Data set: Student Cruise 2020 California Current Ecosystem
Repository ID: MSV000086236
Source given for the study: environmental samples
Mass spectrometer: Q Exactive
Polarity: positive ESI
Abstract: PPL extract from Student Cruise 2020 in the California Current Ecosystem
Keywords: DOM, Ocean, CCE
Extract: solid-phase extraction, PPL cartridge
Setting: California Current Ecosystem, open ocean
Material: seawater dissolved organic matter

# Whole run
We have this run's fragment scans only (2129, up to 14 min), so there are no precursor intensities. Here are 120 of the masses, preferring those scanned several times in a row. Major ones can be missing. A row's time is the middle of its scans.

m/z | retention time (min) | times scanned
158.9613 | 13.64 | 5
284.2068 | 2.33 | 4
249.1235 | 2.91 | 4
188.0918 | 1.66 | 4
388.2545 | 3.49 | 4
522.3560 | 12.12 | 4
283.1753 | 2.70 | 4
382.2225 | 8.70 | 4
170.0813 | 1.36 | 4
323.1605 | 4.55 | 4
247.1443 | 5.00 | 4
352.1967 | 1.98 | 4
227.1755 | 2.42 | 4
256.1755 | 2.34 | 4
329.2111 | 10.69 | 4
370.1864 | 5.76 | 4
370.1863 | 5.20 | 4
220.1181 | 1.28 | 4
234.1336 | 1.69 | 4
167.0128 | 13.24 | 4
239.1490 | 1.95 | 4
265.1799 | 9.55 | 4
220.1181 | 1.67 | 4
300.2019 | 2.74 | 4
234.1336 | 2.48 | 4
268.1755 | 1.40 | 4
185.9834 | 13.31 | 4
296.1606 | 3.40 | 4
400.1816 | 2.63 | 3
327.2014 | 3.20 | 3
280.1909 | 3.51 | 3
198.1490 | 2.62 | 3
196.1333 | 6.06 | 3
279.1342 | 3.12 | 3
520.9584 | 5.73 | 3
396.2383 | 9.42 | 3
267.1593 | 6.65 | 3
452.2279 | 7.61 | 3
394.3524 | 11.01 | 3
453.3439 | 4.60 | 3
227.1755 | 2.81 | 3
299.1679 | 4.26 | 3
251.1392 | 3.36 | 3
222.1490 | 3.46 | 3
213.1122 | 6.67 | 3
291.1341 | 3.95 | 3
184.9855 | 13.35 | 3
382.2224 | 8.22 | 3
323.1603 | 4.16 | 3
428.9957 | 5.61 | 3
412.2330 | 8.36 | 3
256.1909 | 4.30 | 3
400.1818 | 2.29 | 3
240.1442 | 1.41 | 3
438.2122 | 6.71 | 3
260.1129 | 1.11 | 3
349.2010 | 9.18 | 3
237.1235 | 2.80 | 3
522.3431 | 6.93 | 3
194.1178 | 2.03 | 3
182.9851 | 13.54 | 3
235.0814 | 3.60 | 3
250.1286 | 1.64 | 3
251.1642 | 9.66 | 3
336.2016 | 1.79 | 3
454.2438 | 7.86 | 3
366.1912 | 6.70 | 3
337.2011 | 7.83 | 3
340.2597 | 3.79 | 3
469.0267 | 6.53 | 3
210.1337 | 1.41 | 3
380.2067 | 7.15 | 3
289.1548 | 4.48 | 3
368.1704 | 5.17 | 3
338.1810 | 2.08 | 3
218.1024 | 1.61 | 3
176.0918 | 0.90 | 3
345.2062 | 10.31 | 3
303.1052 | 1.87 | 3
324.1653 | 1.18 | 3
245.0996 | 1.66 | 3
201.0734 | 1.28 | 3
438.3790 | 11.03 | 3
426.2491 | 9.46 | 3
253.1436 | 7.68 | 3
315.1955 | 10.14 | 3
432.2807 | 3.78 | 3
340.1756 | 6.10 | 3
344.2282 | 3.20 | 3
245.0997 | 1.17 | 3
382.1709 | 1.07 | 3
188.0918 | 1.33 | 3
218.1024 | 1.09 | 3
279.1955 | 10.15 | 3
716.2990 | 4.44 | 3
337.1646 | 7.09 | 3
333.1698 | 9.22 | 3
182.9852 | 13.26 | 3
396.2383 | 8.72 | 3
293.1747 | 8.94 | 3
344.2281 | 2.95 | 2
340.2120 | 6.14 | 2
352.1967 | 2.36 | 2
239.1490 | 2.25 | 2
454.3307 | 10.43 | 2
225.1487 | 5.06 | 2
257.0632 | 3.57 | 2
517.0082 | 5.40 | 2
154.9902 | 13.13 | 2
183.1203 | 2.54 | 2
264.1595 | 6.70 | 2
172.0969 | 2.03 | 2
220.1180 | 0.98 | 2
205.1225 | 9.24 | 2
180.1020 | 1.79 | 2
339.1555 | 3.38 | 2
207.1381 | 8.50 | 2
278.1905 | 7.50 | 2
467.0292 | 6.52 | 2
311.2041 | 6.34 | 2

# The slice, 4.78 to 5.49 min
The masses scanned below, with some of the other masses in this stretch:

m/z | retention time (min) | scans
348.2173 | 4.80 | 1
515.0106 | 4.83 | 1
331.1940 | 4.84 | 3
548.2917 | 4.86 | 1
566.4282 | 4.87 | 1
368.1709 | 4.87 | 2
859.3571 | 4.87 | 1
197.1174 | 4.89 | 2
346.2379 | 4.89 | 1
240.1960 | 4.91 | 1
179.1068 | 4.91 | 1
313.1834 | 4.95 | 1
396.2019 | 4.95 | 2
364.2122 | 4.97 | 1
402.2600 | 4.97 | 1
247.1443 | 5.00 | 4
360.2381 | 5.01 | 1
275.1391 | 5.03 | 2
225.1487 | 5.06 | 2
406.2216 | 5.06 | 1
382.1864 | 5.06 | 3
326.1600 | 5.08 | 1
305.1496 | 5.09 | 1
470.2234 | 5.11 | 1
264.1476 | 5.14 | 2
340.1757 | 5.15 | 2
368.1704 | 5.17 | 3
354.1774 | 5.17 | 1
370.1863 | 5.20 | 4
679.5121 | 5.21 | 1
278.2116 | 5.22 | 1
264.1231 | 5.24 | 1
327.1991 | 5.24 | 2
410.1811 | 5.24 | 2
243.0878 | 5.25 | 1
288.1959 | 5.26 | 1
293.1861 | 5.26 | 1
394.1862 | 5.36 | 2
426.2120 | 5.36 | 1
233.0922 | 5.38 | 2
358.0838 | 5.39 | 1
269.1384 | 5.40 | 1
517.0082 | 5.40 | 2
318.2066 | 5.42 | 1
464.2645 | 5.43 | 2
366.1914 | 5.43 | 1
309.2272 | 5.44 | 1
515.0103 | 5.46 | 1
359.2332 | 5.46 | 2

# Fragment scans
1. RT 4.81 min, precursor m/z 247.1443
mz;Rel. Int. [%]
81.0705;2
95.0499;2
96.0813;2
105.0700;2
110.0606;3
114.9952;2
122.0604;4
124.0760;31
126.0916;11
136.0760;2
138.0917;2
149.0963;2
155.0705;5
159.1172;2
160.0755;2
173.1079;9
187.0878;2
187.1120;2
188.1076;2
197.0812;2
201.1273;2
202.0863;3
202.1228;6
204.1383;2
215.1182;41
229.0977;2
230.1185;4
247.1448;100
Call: Composition C14H19N2O2+; not identified further. (p = 0.91).
Assigned peaks: 81.0705: C6H9+ | 95.0499: C6H7O+ | 96.0813: C6H10N+ | 105.0700: C8H9+ | 110.0606: C6H8NO+ | 122.0604: C7H8NO+ | 124.0760: C7H10NO+ | 126.0916: C7H12NO+ | 136.0760: C8H10NO+ | 138.0917: C8H12NO+ | 149.0963: C10H13O+ loss of C4H6N2O | 159.1172: C12H15+ loss of C2H4N2O2 | 160.0755: C10H10NO+ loss of C4H9NO | 173.1079: C11H13N2+ loss of C3H6O2 | 187.0878: C11H11N2O+ loss of C3H8O | 187.1120: C13H15O+ loss of CH4N2O | 188.1076: C12H14NO+ loss of C2H5NO | 202.0863: C12H12NO2+ loss of C2H7N | 202.1228: C13H16NO+ loss of CH3NO | 204.1383: C13H18NO+ loss of HNCO | 215.1182: C13H15N2O+ loss of CH4O | 230.1185: C14H16NO2+ loss of NH3 | 247.1448: C14H19N2O2+ precursor

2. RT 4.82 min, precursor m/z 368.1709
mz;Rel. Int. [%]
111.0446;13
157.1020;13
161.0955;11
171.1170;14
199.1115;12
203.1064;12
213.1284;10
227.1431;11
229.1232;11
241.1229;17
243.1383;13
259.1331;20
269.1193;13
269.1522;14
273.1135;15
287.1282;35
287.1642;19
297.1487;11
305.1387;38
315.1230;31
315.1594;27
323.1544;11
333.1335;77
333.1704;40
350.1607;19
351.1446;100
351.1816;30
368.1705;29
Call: Likely formula C18H22O7 ([M+NH4]+, ion C18H26NO7+). (p = 0.97).
Assigned peaks: 111.0446: C6H7O2+ | 157.1020: C12H13+ | 171.1170: C13H15+ | 199.1115: C14H15O+ | 203.1064: C13H15O2+ | 213.1284: C15H17O+ | 227.1431: C16H19O+ | 229.1232: C15H17O2+ | 241.1229: C16H17O2+ | 243.1383: C16H19O2+ | 259.1331: C16H19O3+ | 273.1135: C16H17O4+ | 287.1282: C17H19O4+ | 305.1387: C17H21O5+ loss of CH5NO2 | 315.1230: C18H19O5+ loss of 2 H2O + NH3 | 333.1335: C18H21O6+ loss of H2O + NH3 | 350.1607: C18H24NO6+ loss of H2O | 351.1446: C18H23O7+ loss of NH3 | 368.1705: C18H26NO7+ precursor

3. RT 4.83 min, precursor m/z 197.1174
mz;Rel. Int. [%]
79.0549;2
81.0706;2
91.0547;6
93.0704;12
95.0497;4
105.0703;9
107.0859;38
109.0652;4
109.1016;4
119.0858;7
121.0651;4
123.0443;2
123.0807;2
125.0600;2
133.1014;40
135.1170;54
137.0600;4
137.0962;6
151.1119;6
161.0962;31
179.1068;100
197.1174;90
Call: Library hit: Loliolide; C11H16O3; [M+H]+; CC1(C)CC(O)CC2(C)OC(=O)C=C12. Class: Organoheterocyclic compounds > Benzofurans.
Assigned peaks: 79.0549: C6H7+ | 81.0706: C6H9+ | 91.0547: C7H7+ | 93.0704: C7H9+ | 95.0497: C6H7O+ | 105.0703: C8H9+ loss of C3H8O3 | 107.0859: C8H11+ loss of C3H6O3 | 109.0652: C7H9O+ loss of C4H8O2 | 109.1016: C8H13+ loss of C3H4O3 | 119.0858: C9H11+ loss of C2H6O3 | 121.0651: C8H9O+ loss of C3H8O2 | 123.0443: C7H7O2+ loss of C4H10O | 123.0807: C8H11O+ loss of C3H6O2 | 135.1170: C10H15+ loss of CH2O3 | 137.0600: C8H9O2+ loss of C3H8O | 137.0962: C9H13O+ loss of C2H4O2 | 151.1119: C10H15O+ loss of CH2O2 | 161.0962: C11H13O+ loss of 2 H2O | 179.1068: C11H15O2+ loss of H2O | 197.1174: C11H17O3+ precursor

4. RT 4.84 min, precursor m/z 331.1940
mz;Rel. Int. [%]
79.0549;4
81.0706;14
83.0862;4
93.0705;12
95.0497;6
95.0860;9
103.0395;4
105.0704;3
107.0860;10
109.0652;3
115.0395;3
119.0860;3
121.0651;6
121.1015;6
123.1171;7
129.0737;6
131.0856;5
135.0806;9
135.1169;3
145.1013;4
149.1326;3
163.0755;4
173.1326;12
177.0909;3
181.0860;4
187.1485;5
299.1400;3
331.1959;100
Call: Formula only (level 4): C17H30O4S, [M+H]+.
Assigned peaks: 79.0549: C6H7+ | 81.0706: C6H9+ | 83.0862: C6H11+ | 93.0705: C7H9+ | 95.0497: C6H7O+ | 95.0860: C7H11+ | 103.0395: C4H7O3+ | 105.0704: C8H9+ | 107.0860: C8H11+ | 109.0652: C7H9O+ | 115.0395: C5H7O3+ | 119.0860: C9H11+ | 121.0651: C8H9O+ | 121.1015: C9H13+ | 123.1171: C9H15+ | 129.0737: C7H13S+ | 131.0856: C10H11+ | 135.0806: C9H11O+ | 135.1169: C10H15+ | 149.1326: C11H17+ | 163.0755: C10H11O2+ | 173.1326: C13H17+ | 177.0909: C11H13O2+ | 181.0860: C10H13O3+ | 187.1485: C14H19+ | 331.1959: C17H31O4S+ precursor

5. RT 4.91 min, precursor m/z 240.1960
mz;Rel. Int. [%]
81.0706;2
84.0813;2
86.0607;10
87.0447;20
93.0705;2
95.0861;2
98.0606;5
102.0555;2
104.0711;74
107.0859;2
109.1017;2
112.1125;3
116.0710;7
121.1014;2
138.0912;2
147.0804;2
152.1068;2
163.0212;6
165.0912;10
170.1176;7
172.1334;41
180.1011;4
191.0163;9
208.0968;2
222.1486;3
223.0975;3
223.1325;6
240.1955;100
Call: Composition C14H26NO2+; not identified further. (p = 1.00).
Assigned peaks: 86.0607: C4H8NO+ | 87.0447: C4H7O2+ | 98.0606: C5H8NO+ | 104.0711: C4H10NO2+ | 112.1125: C7H14N+ | 116.0710: C5H10NO2+ | 170.1176: C9H16NO2+ loss of C5H10 | 172.1334: C9H18NO2+ loss of C5H8 | 240.1955: C14H26NO2+ precursor

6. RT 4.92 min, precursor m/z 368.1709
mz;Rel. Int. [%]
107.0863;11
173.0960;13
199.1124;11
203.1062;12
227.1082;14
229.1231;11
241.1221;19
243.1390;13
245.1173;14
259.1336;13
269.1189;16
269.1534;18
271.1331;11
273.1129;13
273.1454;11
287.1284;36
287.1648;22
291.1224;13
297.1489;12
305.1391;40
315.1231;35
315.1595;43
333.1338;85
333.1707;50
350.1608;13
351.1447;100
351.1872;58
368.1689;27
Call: Likely formula C18H22O7 ([M+NH4]+, ion C18H26NO7+). (p = 0.97).
Assigned peaks: 107.0863: C8H11+ | 173.0960: C12H13O+ | 199.1124: C14H15O+ | 227.1082: C15H15O2+ | 229.1231: C15H17O2+ | 241.1221: C16H17O2+ | 243.1390: C16H19O2+ | 245.1173: C15H17O3+ | 259.1336: C16H19O3+ | 269.1189: C17H17O3+ | 271.1331: C17H19O3+ | 273.1129: C16H17O4+ | 287.1284: C17H19O4+ | 305.1391: C17H21O5+ loss of CH5NO2 | 315.1231: C18H19O5+ loss of 2 H2O + NH3 | 333.1338: C18H21O6+ loss of H2O + NH3 | 350.1608: C18H24NO6+ loss of H2O | 351.1447: C18H23O7+ loss of NH3 | 368.1689: C18H26NO7+ precursor

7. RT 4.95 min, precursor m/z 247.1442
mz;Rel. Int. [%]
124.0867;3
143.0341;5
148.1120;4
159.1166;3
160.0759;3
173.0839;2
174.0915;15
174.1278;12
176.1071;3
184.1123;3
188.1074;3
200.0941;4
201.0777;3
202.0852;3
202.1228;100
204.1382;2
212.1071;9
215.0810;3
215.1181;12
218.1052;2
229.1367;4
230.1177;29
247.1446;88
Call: Composition C14H19N2O2+; not identified further. (p = 1.00).
Assigned peaks: 174.0915: C11H12NO+ loss of C3H7NO | 174.1278: C12H16N+ loss of C2H3NO2 | 202.1228: C13H16NO+ loss of CH3NO | 212.1071: C14H14NO+ loss of H2O + NH3 | 215.1181: C13H15N2O+ loss of CH4O | 230.1177: C14H16NO2+ loss of NH3 | 247.1446: C14H19N2O2+ precursor

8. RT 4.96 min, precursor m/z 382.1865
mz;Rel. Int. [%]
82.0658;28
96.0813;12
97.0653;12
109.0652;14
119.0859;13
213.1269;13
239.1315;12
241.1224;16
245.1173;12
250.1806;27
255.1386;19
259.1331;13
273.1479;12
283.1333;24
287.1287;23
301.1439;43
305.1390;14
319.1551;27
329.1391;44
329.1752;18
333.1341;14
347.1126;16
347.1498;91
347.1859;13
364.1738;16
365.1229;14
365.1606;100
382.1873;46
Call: Composition C19H28NO7+; not identified further. (p = 1.00).
Assigned peaks: 97.0653: C6H9O+ | 109.0652: C7H9O+ | 119.0859: C9H11+ | 239.1315: C16H17NO+• | 241.1224: C16H17O2+ | 245.1173: C15H17O3+ | 250.1806: C15H24NO2+ | 255.1386: C17H19O2+ | 259.1331: C16H19O3+ | 283.1333: C18H19O3+ | 287.1287: C17H19O4+ | 301.1439: C18H21O4+ | 305.1390: C17H21O5+ loss of C2H7NO2 | 319.1551: C18H23O5+ loss of CH5NO2 | 329.1391: C19H21O5+ loss of 2 H2O + NH3 | 333.1341: C18H21O6+ | 347.1498: C19H23O6+ loss of H2O + NH3 | 365.1606: C19H25O7+ loss of NH3 | 382.1873: C19H28NO7+ precursor

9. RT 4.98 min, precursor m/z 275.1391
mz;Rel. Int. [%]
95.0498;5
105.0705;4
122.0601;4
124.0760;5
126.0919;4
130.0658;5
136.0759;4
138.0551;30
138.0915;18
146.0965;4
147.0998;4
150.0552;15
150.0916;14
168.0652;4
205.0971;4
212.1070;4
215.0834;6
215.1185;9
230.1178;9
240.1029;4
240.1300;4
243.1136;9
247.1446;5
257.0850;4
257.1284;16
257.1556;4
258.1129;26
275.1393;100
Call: Composition C15H19N2O3+; not identified further. (p = 0.99).
Assigned peaks: 95.0498: C6H7O+ | 105.0705: C8H9+ | 122.0601: C7H8NO+ | 124.0760: C7H10NO+ | 126.0919: C7H12NO+ | 130.0658: C9H8N+ | 136.0759: C8H10NO+ | 138.0551: C7H8NO2+ | 138.0915: C8H12NO+ | 146.0965: C10H12N+ | 150.0552: C8H8NO2+ | 150.0916: C9H12NO+ | 168.0652: C8H10NO3+ | 205.0971: C11H13N2O2+ loss of C4H6O | 212.1070: C14H14NO+ loss of CH5NO2 | 215.1185: C13H15N2O+ loss of C2H4O2 | 230.1178: C14H16NO2+ loss of CH3NO | 240.1029: C15H14NO2+ loss of H2O + NH3 | 243.1136: C14H15N2O2+ loss of CH4O | 247.1446: C14H19N2O2+ loss of CO | 257.1284: C15H17N2O2+ loss of H2O | 258.1129: C15H16NO3+ loss of NH3 | 275.1393: C15H19N2O3+ precursor

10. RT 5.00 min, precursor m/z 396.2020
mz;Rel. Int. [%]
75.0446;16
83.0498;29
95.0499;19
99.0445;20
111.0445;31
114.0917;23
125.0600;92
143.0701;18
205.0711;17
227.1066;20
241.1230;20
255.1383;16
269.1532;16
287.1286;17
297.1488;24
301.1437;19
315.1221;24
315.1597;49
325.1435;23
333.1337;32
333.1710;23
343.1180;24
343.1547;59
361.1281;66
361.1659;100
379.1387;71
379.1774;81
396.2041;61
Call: Composition C20H30NO7+; not identified further. (p = 1.00).
Assigned peaks: 75.0446: C3H7O2+ | 83.0498: C5H7O+ | 95.0499: C6H7O+ | 99.0445: C5H7O2+ | 111.0445: C6H7O2+ | 125.0600: C7H9O2+ | 143.0701: C7H11O3+ | 205.0711: C8H13O6+ | 255.1383: C17H19O2+ | 287.1286: C17H19O4+ | 297.1488: C19H21O3+ | 301.1437: C18H21O4+ | 315.1597: C19H23O4+ | 325.1435: C20H21O4+ | 333.1337: C18H21O6+ | 333.1710: C19H25O5+ loss of CH5NO2 | 343.1547: C20H23O5+ loss of 2 H2O + NH3 | 361.1659: C20H25O6+ loss of H2O + NH3 | 379.1774: C20H27O7+ loss of NH3 | 396.2041: C20H30NO7+ precursor

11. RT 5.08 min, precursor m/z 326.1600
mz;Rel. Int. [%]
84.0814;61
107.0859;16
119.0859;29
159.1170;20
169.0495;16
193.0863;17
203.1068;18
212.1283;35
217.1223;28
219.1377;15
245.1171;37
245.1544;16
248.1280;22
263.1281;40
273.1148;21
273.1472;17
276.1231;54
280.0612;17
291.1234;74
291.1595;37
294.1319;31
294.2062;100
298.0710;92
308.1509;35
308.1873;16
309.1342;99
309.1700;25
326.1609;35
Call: Composition C16H24NO6+; not identified further. (p = 1.00).
Assigned peaks: 107.0859: C8H11+ | 119.0859: C9H11+ | 159.1170: C12H15+ | 169.0495: C8H9O4+ | 193.0863: C11H13O3+ | 203.1068: C13H15O2+ | 212.1283: C11H18NO3+ | 217.1223: C14H17O2+ | 219.1377: C14H19O2+ | 245.1171: C15H17O3+ | 248.1280: C14H18NO3+ loss of C2H6O3 | 263.1281: C15H19O4+ loss of CH5NO2 | 276.1231: C15H18NO4+ | 291.1234: C16H19O5+ loss of H2O + NH3 | 308.1509: C16H22NO5+ loss of H2O | 309.1342: C16H21O6+ loss of NH3 | 326.1609: C16H24NO6+ precursor

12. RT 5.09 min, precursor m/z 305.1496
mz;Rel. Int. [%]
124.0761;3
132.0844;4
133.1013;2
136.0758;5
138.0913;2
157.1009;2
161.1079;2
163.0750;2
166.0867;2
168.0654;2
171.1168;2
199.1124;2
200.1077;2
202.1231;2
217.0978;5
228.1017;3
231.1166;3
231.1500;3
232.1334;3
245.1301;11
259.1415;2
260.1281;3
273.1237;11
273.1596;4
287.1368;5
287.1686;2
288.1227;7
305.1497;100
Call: Likely formula C16H20N2O4 ([M+H]+, ion C16H21N2O4+). (p = 0.84).
Assigned peaks: 124.0761: C7H10NO+ | 136.0758: C8H10NO+ | 138.0913: C8H12NO+ | 157.1009: C12H13+ | 161.1079: C10H13N2+ | 163.0750: C10H11O2+ | 166.0867: C9H12NO2+ | 168.0654: C8H10NO3+ | 171.1168: C13H15+ | 199.1124: C14H15O+ | 200.1077: C13H14NO+ | 202.1231: C13H16NO+ | 217.0978: C12H13N2O2+ loss of C4H8O2 | 228.1017: C14H14NO2+ loss of C2H7NO2 | 231.1500: C14H19N2O+ loss of C2H2O3 | 232.1334: C14H18NO2+ loss of C2H3NO2 | 245.1301: C14H17N2O2+ loss of C2H4O2 | 260.1281: C15H18NO3+ loss of CH3NO | 273.1237: C15H17N2O3+ loss of CH4O | 305.1497: C16H21N2O4+ precursor

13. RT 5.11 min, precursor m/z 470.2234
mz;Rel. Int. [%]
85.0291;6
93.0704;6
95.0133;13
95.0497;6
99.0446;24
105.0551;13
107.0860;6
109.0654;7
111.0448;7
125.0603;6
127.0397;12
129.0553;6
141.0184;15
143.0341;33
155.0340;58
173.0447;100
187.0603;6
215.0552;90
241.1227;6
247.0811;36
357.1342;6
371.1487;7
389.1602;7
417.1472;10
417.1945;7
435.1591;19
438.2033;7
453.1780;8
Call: Best ion formula, uncertain: C19H36NO12+. (p = 0.69).
Assigned peaks: 85.0291: C4H5O2+ | 93.0704: C7H9+ | 95.0133: C5H3O2+ | 95.0497: C6H7O+ | 99.0446: C5H7O2+ | 105.0551: C4H9O3+ | 107.0860: C8H11+ | 109.0654: C7H9O+ | 111.0448: C6H7O2+ | 125.0603: C7H9O2+ | 127.0397: C6H7O3+ | 129.0553: C6H9O3+ | 141.0184: C6H5O4+ | 143.0341: C6H7O4+ | 155.0340: C7H7O4+ | 173.0447: C7H9O5+ | 187.0603: C8H11O5+ | 215.0552: C9H11O6+ | 241.1227: C16H17O2+ | 247.0811: C10H15O7+

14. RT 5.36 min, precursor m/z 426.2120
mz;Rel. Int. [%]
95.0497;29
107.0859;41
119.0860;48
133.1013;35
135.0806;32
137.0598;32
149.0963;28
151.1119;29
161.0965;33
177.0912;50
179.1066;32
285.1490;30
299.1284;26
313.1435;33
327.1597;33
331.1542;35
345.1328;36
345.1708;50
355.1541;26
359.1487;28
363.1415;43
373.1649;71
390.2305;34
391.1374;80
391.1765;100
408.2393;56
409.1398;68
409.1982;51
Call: Best ion formula, uncertain: C21H32NO8+. (p = 0.81).
Assigned peaks: 95.0497: C6H7O+ | 107.0859: C8H11+ | 119.0860: C9H11+ | 135.0806: C9H11O+ | 137.0598: C8H9O2+ | 149.0963: C10H13O+ | 151.1119: C10H15O+ | 161.0965: C11H13O+ | 177.0912: C11H13O2+ | 179.1066: C11H15O2+ | 285.1490: C18H21O3+ | 299.1284: C18H19O4+ | 313.1435: C19H21O4+ | 327.1597: C20H23O4+ | 331.1542: C19H23O5+ | 345.1708: C20H25O5+ | 355.1541: C21H23O5+ | 373.1649: C21H25O6+ loss of 2 H2O + NH3 | 391.1765: C21H27O7+ loss of H2O + NH3

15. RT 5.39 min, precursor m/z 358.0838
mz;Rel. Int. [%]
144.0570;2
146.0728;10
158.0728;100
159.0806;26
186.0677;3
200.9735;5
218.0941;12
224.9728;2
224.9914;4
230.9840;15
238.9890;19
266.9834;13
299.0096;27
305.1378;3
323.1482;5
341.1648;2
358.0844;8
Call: Probably not a sample metabolite as such: calcium adduct ion, CaC10H24NO8S+. (p = 0.54)

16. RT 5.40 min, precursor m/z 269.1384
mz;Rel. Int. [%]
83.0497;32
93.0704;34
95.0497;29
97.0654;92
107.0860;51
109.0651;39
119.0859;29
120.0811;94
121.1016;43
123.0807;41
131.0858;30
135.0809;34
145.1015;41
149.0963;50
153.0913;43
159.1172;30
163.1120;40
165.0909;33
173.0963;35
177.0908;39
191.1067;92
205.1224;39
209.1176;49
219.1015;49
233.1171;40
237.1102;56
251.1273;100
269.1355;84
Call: Mass differences fit 2 H2O to 233.1171, C2H4O2 to 209.1176, C6H10O4 to 123.0807, C6H10O5 to 107.0860. Fragments with one fitting formula: 163.1120 C11H15O+, 159.1172 C12H15+, 149.0963 C10H13O+, 135.0809 C9H11O+, 131.0858 C10H11+, 123.0807 C8H11O+, 121.1016 C9H13+, 120.0811 C8H10N+, 119.0859 C9H11+, 109.0651 C7H9O+, 107.0860 C8H11+, 97.0654 C6H9O+, 95.0497 C6H7O+, 93.0704 C7H9+, 83.0497 C5H7O+. Commonly read as 120.0811 (phenylalanine immonium), though other structures fit.

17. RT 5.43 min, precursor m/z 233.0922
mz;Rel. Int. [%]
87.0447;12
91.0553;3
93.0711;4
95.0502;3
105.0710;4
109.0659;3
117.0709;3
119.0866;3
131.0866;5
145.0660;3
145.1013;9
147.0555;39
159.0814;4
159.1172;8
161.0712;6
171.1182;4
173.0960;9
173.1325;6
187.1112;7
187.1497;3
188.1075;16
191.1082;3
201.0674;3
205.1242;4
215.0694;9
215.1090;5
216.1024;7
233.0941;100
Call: Likely formula C12H12N2O3 ([M+H]+, ion C12H13N2O3+). A better scan would help confirm this. (p = 0.91).
Assigned peaks: 87.0447: C4H7O2+ | 91.0553: C7H7+ | 93.0711: C7H9+ | 95.0502: C6H7O+ | 105.0710: C8H9+ | 109.0659: C7H9O+ | 117.0709: C9H9+ | 119.0866: C9H11+ | 131.0866: C10H11+ | 145.0660: C10H9O+ loss of C2H4N2O2 | 147.0555: C8H7N2O+ loss of C4H6O2 | 159.0814: C11H11O+ loss of CH2N2O2 | 161.0712: C9H9N2O+ loss of C3H4O2 | 201.0674: C11H9N2O2+ loss of CH4O | 233.0941: C12H13N2O3+ precursor
Possible structures for C12H12N2O3 [M+H]+ (probability): 0.21 methyl 3-(4-oxoquinazolin-3-yl)propanoate, COC(=O)CCn1cnc2ccccc2c1=O | 0.79 something else

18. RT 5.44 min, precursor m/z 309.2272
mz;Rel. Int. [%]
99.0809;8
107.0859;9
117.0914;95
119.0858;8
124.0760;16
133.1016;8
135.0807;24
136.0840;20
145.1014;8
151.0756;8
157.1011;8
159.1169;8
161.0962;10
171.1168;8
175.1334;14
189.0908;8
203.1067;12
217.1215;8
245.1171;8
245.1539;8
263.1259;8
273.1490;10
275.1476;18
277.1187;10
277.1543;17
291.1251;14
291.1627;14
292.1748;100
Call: Likely formula C15H32O6 ([M+H]+, ion C15H33O6+). Much of the strong signal is not assigned to this ion.

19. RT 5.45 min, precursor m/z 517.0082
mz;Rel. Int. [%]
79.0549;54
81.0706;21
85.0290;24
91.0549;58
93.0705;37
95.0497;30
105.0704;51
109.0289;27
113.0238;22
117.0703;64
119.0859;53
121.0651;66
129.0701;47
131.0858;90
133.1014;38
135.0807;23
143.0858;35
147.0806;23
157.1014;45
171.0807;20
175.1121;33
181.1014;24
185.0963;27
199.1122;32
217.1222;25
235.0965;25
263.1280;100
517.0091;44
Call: Fragments with one fitting formula: 157.1014 C12H13+, 143.0858 C11H11+, 135.0807 C9H11O+, 131.0858 C10H11+, 129.0701 C10H9+, 121.0651 C8H9O+, 119.0859 C9H11+, 117.0703 C9H9+, 113.0238 C5H5O3+, 109.0289 C6H5O2+, 105.0704 C8H9+, 95.0497 C6H7O+, 93.0705 C7H9+, 91.0549 C7H7+, 85.0290 C4H5O2+, 81.0706 C6H9+, 79.0549 C6H7+. Commonly read as 91.0549 (benzyl or tropylium), though other structures fit.

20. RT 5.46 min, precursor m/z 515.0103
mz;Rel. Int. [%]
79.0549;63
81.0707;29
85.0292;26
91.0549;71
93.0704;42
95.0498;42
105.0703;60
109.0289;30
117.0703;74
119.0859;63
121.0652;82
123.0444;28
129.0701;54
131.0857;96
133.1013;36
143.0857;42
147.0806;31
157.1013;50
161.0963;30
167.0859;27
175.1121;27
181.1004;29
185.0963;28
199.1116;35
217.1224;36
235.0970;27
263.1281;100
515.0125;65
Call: Fragments with one fitting formula: 157.1013 C12H13+, 147.0806 C10H11O+, 143.0857 C11H11+, 131.0857 C10H11+, 129.0701 C10H9+, 123.0444 C7H7O2+, 121.0652 C8H9O+, 119.0859 C9H11+, 117.0703 C9H9+, 109.0289 C6H5O2+, 105.0703 C8H9+, 95.0498 C6H7O+, 93.0704 C7H9+, 91.0549 C7H7+, 85.0292 C4H5O2+, 81.0707 C6H9+, 79.0549 C6H7+. Commonly read as 91.0549 (benzyl or tropylium), though other structures fit.

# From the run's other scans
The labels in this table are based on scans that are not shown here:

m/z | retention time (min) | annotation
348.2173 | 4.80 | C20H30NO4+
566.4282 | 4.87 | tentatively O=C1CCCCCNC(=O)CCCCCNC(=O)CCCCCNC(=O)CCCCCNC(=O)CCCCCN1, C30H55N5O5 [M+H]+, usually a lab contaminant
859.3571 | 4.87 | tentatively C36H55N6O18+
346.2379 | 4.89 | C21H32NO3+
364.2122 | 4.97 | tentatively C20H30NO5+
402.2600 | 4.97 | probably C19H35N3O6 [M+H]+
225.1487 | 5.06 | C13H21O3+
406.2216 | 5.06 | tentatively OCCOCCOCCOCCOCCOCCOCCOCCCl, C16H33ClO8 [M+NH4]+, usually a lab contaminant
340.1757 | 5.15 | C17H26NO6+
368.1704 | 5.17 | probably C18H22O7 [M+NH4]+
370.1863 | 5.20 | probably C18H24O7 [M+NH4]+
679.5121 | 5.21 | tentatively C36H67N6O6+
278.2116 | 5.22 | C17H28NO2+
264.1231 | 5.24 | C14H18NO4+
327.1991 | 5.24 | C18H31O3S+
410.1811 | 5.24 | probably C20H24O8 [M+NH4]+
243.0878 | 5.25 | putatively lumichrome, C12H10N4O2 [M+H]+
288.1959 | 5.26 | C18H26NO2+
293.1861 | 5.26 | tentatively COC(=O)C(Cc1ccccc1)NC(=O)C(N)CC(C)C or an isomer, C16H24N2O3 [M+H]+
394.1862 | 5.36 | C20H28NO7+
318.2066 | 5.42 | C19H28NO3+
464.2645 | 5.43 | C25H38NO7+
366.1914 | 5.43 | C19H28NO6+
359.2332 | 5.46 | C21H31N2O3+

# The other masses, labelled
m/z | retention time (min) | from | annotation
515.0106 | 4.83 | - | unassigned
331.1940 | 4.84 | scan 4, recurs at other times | probably C17H30O4S [M+H]+ (perhaps background, or a peak's tail)
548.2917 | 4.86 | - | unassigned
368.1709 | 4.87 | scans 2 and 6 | probably C18H22O7 [M+NH4]+
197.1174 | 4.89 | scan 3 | putatively Loliolide, C11H16O3 [M+H]+
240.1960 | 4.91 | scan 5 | C14H26NO2+
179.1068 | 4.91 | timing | probably [M+H-H2O]+ of the molecule that gives 197.1174 (putatively Loliolide)
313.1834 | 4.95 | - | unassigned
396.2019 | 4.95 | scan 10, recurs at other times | C20H30NO7+ (perhaps background, or a peak's tail)
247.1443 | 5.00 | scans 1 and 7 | C14H19N2O2+
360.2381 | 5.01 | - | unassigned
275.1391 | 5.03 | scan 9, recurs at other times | C15H19N2O3+ (perhaps background, or a peak's tail)
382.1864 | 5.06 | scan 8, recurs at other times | C19H28NO7+ (perhaps background, or a peak's tail)
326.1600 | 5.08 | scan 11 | C16H24NO6+
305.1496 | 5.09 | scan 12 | probably C16H20N2O4 [M+H]+
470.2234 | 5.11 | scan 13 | tentatively C19H36NO12+
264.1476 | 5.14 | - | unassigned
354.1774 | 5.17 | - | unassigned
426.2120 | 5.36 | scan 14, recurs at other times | tentatively C21H32NO8+ (perhaps background, or a peak's tail)
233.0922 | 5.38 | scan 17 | probably C12H12N2O3 [M+H]+
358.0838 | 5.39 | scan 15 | probably a calcium adduct ion
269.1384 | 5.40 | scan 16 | unassigned
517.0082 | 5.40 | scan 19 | unassigned
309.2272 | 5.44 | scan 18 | probably C15H32O6 [M+H]+ (the spectrum may be mixed)
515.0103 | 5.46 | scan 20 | unassigned

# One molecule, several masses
- At 4.89 min, 2 masses probably come from one molecule, putatively Loliolide (C11H16O3): 197.1174 [M+H]+ and 179.1068 [M+H-H2O]+.